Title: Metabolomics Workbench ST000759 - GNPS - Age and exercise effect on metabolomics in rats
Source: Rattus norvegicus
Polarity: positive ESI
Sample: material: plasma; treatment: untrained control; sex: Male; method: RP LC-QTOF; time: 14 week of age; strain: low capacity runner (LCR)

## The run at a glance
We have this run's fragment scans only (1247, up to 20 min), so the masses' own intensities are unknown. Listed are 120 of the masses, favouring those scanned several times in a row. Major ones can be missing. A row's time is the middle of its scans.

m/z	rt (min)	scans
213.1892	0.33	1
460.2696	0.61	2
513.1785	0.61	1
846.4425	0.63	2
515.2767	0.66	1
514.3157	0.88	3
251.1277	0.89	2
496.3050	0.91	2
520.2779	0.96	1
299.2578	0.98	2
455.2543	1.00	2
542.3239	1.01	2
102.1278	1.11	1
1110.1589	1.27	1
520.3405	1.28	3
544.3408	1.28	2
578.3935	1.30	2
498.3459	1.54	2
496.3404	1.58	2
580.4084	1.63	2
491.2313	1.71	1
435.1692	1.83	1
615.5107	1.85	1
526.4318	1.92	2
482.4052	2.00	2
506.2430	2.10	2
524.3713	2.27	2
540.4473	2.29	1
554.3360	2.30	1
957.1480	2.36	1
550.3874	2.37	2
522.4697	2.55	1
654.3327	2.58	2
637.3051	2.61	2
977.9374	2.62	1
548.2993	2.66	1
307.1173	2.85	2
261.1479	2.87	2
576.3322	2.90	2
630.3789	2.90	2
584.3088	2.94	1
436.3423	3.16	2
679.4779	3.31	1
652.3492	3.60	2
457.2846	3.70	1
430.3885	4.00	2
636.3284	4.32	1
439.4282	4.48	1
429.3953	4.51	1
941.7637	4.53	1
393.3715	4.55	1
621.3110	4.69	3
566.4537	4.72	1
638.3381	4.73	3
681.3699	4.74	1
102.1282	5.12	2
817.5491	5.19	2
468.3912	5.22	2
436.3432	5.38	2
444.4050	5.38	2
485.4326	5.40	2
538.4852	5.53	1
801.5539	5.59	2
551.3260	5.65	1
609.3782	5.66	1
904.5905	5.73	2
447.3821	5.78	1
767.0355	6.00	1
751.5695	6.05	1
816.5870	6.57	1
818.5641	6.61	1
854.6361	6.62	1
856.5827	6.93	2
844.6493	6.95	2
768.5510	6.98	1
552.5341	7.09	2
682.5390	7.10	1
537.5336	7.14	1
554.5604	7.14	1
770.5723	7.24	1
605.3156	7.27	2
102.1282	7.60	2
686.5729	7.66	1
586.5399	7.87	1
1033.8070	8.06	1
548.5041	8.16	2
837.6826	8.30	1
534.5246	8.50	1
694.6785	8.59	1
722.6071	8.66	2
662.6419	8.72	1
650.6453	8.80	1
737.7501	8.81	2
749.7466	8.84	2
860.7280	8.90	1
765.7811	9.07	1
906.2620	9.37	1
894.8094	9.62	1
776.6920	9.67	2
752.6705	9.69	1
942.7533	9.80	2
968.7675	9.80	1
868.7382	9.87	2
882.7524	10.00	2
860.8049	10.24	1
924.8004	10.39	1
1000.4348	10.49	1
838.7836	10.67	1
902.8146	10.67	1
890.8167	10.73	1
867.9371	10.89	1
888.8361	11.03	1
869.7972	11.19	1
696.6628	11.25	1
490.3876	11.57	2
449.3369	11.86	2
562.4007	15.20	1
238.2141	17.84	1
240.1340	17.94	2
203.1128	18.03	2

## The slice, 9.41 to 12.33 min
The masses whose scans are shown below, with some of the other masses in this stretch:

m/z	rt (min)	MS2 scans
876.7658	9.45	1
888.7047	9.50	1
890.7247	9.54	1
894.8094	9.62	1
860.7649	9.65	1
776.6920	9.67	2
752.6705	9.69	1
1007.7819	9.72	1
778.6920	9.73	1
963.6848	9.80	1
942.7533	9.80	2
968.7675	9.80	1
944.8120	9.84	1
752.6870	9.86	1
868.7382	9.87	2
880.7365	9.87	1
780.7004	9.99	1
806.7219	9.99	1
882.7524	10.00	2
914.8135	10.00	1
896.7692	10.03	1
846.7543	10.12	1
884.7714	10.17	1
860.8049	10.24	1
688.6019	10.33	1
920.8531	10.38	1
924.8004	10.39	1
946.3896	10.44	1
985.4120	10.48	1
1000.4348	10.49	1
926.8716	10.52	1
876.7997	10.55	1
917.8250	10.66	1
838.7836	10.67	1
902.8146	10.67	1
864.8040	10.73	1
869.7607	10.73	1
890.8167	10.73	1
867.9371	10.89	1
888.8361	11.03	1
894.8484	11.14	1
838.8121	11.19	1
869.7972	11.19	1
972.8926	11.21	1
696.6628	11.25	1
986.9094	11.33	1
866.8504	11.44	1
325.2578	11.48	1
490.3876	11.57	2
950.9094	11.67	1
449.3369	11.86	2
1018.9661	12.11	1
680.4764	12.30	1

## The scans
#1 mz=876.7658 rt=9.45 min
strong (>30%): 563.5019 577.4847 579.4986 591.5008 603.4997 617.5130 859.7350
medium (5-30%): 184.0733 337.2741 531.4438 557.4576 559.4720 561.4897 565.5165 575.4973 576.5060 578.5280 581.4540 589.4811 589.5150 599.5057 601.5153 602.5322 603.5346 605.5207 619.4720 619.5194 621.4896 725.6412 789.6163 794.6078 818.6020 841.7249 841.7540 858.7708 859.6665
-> C54H102NO7+; most likely C54H98O7 as [M+NH4]+. No structure assigned. A better scan would help confirm this. Estimated probability 0.87.
Assigned peaks: 859.7350 C54H99O7+ (NH3 lost); 841.7249 C54H97O6+ (H2O + NH3 lost); 617.5130 C39H69O5+; 603.5346 C39H71O4+; 603.4997 C38H67O5+; 602.5322 C35H72NO6+; 591.5008 C37H67O5+; 589.4811 C37H65O5+; 579.4986 C36H67O5+; 577.4847 C36H65O5+; 565.5165 C36H69O4+; 563.5019 C36H67O4+; 561.4897 C36H65O4+; 559.4720 C36H63O4+; 531.4438 C34H59O4+; 337.2741 C21H37O3+

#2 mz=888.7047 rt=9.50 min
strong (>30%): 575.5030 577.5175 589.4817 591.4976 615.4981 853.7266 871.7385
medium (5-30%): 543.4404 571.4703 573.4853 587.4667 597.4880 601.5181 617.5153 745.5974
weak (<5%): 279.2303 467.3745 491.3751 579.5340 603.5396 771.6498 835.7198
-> Ion formula probably C57H94NO6+.
Assigned peaks: 617.5153 C39H69O5+; 615.4981 C39H67O5+; 601.5181 C39H69O4+; 597.4880 C39H65O4+; 591.4976 C37H67O5+; 589.4817 C37H65O5+; 587.4667 C37H63O5+; 579.5340 C37H71O4+; 577.5175 C37H69O4+; 575.5030 C37H67O4+; 573.4853 C37H65O4+; 571.4703 C37H63O4+; 543.4404 C35H59O4+; 467.3745 C28H51O5+

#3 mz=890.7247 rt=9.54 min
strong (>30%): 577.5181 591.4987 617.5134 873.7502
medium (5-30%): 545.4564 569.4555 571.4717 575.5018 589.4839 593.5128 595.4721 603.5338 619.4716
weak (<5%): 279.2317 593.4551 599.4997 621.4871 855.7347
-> Ion formula probably C57H96NO6+.
Assigned peaks: 619.4716 C41H63O4+; 617.5134 C39H69O5+; 603.5338 C39H71O4+; 595.4721 C39H63O4+; 593.5128 C37H69O5+; 591.4987 C37H67O5+; 589.4839 C37H65O5+; 577.5181 C37H69O4+; 575.5018 C37H67O4+; 571.4717 C37H63O4+; 569.4555 C37H61O4+; 545.4564 C35H61O4+

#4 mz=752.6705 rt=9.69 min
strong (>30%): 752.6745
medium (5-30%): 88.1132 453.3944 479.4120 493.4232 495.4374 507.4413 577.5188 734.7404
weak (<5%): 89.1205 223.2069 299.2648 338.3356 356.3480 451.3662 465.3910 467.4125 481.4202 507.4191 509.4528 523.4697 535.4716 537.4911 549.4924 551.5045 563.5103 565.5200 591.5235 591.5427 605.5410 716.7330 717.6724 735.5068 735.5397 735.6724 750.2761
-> C46H90NO6+; most likely C46H86O6 as [M+NH4]+. No structure assigned. Estimated probability 0.95.
Assigned peaks: 752.6745 precursor; 577.5188 C37H69O4+ (C9H21NO2 lost); 565.5200 C36H69O4+ (C10H21NO2 lost); 551.5045 C35H67O4+; 537.4911 C34H65O4+; 535.4716 C34H63O4+; 523.4697 C33H63O4+; 507.4413 C32H59O4+; 493.4232 C31H57O4+; 479.4120 C30H55O4+; 467.4125 C29H55O4+; 465.3910 C29H53O4+; 453.3944 C28H53O4+; 223.2069 C15H27O+

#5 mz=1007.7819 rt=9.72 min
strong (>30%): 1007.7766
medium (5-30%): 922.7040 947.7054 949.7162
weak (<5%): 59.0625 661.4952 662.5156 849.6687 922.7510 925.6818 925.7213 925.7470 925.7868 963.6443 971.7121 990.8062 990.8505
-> The ion is C65H103N2O6+. This ion alone may not settle the call. Estimated probability 0.96.
Assigned peaks: 1007.7766 precursor; 949.7162 C62H95NO6+•; 947.7054 C62H93NO6+•; 925.7213 C63H93N2O3+; 922.7510 C61H98N2O4+•; 922.7040 C64H92NO3+; 849.6687 C53H89N2O6+ (C12H14 lost); 662.5156 C43H68NO4+

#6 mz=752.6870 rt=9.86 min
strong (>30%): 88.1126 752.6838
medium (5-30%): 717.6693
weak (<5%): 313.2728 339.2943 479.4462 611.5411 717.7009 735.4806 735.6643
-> Candidate ion formulas, none certain: C50H90NO3+ 0.33. By mass alone: 88.1126 C5H14N+.

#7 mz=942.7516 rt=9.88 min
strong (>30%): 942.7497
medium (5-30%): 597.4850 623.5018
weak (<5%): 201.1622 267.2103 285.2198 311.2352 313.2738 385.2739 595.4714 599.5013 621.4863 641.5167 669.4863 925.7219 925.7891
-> The ion is C61H100NO6+. Estimated probability 0.99. Likely class: Glycerolipids.
Assigned peaks: 942.7497 precursor; 669.4863 C45H65O4+; 641.5167 C41H69O5+; 623.5018 C41H67O4+; 621.4863 C41H65O4+; 599.5013 C39H67O4+; 597.4850 C39H65O4+; 595.4714 C39H63O4+; 385.2739 C25H37O3+; 313.2738 C19H37O3+; 311.2352 C22H31O+; 285.2198 C20H29O+; 267.2103 C20H27+

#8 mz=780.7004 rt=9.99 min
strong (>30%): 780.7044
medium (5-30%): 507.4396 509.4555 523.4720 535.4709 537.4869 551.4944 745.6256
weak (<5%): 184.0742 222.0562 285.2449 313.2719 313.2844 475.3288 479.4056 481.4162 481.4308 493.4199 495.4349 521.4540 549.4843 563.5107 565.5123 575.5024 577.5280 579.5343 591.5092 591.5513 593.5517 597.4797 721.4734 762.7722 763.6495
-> The ion is C48H94NO6+. Estimated probability 1.00.
Assigned peaks: 780.7044 precursor; 579.5343 C37H71O4+; 537.4869 C34H65O4+; 535.4709 C34H63O4+; 523.4720 C33H63O4+; 521.4540 C33H61O4+; 509.4555 C32H61O4+; 507.4396 C32H59O4+; 313.2719 C19H37O3+

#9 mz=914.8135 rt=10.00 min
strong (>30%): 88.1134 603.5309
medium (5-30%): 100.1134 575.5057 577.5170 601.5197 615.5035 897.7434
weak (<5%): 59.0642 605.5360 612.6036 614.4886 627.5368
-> The ion is best explained as C58H108NO6+.
Assigned peaks: 627.5368 C41H71O4+; 601.5197 C39H69O4+; 577.5170 C37H69O4+; 575.5057 C37H67O4+

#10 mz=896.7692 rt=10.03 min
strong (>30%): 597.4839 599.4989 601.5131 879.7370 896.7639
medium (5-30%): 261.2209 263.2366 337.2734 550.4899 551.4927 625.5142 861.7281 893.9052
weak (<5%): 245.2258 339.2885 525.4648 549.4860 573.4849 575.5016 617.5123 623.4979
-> The ion is C57H102NO6+.

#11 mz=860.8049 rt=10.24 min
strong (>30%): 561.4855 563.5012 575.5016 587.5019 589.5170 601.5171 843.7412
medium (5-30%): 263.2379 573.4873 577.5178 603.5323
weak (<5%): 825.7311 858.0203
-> Ion formula probably C55H106NO5+.
Assigned peaks: 603.5323 C39H71O4+; 589.5170 C38H69O4+; 577.5178 C37H69O4+; 575.5016 C37H67O4+; 563.5012 C36H67O4+; 561.4855 C36H65O4+; 263.2379 C18H31O+

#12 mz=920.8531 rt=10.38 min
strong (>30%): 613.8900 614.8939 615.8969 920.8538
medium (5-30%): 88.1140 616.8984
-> Ion formula probably C58H112NO6+. The selected precursor is its M+2 isotope peak.

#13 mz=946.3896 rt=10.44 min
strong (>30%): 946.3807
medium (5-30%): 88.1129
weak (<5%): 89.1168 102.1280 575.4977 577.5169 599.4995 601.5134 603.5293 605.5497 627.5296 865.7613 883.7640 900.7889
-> By mass alone: 102.1280 C6H16N+, 88.1129 C5H14N+.

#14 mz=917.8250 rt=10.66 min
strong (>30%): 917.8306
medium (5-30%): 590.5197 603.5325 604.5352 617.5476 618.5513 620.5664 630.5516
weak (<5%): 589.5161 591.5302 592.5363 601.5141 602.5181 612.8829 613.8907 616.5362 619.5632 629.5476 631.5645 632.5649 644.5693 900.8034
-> Ion formula probably C57H109N2O6+. This ion alone may not settle the call. Estimated probability 0.61.
Assigned peaks: 917.8306 precursor; 900.8034 C57H106NO6+ (NH3 lost); 632.5649 C40H74NO4+; 602.5181 C38H68NO4+; 601.5141 C34H69N2O6+; 591.5302 C33H71N2O6+

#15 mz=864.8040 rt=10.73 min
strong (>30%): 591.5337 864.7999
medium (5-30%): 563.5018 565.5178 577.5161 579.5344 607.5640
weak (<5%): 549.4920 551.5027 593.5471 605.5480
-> Lipid: TG 51:1 (C54H102O6, [M+NH4]+). Only the total of carbons and double bonds is known.
Assigned peaks: 864.7999 precursor; 607.5640 C39H75O4+; 605.5480 C39H73O4+; 593.5471 C38H73O4+; 591.5337 C38H71O4+; 579.5344 C37H71O4+; 577.5161 C37H69O4+; 565.5178 C36H69O4+; 563.5018 C36H67O4+; 551.5027 C35H67O4+

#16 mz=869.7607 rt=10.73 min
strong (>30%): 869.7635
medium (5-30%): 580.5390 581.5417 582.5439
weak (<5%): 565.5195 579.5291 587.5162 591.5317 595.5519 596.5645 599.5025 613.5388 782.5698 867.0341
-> Appears at about the same time as scan 15, and the two masses fit one molecule, C54H102O6, as [M+NH4]+ there and [M+Na]+ here. The ion is then C54H102NaO6+.

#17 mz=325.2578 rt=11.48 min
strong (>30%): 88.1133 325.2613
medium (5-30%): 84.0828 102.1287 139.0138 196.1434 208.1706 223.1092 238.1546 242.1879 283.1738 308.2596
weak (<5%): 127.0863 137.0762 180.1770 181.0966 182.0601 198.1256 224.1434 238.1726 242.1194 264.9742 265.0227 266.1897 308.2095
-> By mass alone: 102.1287 C6H16N+.

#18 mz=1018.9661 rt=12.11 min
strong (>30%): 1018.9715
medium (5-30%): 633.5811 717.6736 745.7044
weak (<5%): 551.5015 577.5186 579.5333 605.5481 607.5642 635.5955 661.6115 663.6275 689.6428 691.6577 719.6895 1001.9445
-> Ion formula probably C65H128NO6+.
Assigned peaks: 1018.9715 precursor; 1001.9445 C65H125O6+ (NH3 lost); 745.7044 C49H93O4+; 719.6895 C47H91O4+; 717.6736 C47H89O4+; 691.6577 C45H87O4+; 689.6428 C45H85O4+; 663.6275 C43H83O4+; 661.6115 C43H81O4+; 635.5955 C41H79O4+; 633.5811 C41H77O4+; 607.5642 C39H75O4+; 605.5481 C39H73O4+; 579.5333 C37H71O4+; 577.5186 C37H69O4+

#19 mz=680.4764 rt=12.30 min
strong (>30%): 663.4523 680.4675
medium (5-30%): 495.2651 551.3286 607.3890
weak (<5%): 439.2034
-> Likely Tris(2,4-di-tert-butylphenyl)phosphate, CC(C)(C)c1ccc(OP(=O)(Oc2ccc(C(C)(C)C)cc2C(C)(C)C)Oc2ccc(C(C)(C)C)cc2C(C)(C)C)c(C(C)(C)C)c1 (C42H63O4P, [M+NH4]+). Estimated probability 0.73. Likely class: Organic phosphoric acids and derivatives.
Assigned peaks: 663.4523 C42H64O4P+ (NH3 lost); 607.3890 C38H56O4P+ (C4H11N lost); 551.3286 C34H48O4P+ (C8H19N lost); 495.2651 C30H40O4P+ (C12H27N lost)
Ranked candidates for C42H63O4P [M+NH4]+: Tris(2,4-di-tert-butylphenyl)phosphate, CC(C)(C)c1ccc(OP(=O)(Oc2ccc(C(C)(C)C)cc2C(C)(C)C)Oc2ccc(C(C)(C)C)cc2C(C)(C)C)c(C(C)(C)C)c1: 0.73; tris(3,5-ditert-butylphenyl) phosphate, CC(C)(C)c1cc(OP(=O)(Oc2cc(C(C)(C)C)cc(C(C)(C)C)c2)Oc2cc(C(C)(C)C)cc(C(C)(C)C)c2)cc(C(C)(C)C)c1: 0.04; other: 0.23

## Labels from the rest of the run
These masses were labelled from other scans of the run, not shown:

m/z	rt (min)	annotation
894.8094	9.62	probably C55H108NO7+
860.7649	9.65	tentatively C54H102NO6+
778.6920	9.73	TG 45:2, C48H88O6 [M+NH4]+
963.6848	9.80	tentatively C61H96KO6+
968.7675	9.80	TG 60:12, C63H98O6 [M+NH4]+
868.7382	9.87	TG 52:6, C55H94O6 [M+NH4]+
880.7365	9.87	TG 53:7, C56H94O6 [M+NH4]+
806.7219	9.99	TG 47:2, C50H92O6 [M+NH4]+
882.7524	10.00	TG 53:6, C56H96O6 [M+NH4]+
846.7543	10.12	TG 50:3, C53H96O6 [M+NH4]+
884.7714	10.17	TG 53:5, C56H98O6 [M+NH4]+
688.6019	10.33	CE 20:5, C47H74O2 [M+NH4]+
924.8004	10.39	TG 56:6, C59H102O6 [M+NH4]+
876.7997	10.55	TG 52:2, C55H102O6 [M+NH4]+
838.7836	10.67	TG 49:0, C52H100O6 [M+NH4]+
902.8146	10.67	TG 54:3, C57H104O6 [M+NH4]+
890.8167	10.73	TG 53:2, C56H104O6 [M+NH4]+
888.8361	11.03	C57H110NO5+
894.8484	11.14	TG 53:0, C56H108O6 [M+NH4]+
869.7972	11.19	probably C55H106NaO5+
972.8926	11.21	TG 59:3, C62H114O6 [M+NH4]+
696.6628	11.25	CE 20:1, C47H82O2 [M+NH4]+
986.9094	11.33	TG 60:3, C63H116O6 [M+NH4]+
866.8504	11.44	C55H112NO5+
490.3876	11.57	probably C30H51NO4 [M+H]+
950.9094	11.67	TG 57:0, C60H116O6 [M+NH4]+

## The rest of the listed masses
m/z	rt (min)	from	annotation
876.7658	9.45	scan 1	probably C54H98O7 [M+NH4]+
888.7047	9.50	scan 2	tentatively C57H94NO6+
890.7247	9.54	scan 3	tentatively C57H96NO6+
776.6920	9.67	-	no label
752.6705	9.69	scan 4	probably C46H86O6 [M+NH4]+
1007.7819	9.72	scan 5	probably C65H103N2O6+
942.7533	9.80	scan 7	C61H100NO6+
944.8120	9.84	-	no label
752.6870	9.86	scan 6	no label
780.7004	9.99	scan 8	C48H94NO6+
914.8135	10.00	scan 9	C58H108NO6+
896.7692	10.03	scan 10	probably C57H102NO6+
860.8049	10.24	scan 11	tentatively C55H106NO5+
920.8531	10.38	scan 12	perhaps an isotope peak of C58H112NO6+
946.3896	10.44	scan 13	no label
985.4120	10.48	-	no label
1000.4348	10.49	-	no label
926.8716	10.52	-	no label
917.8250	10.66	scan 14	tentatively C57H109N2O6+
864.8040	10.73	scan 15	TG 51:1, C54H102O6 [M+NH4]+
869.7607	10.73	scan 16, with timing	probably [M+Na]+ of the molecule that gives 864.8040 (TG 51:1)
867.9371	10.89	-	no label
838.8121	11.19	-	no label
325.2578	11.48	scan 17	no label
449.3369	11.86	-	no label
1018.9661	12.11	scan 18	tentatively C65H128NO6+
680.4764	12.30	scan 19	likely Tris(2,4-di-tert-butylphenyl)phosphate, C42H63O4P [M+NH4]+, usually a lab contaminant

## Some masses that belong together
- At 10.73 min, 2 masses probably come from one molecule, TG 51:1 (C54H102O6): 864.8040 [M+NH4]+ and 869.7607 [M+Na]+.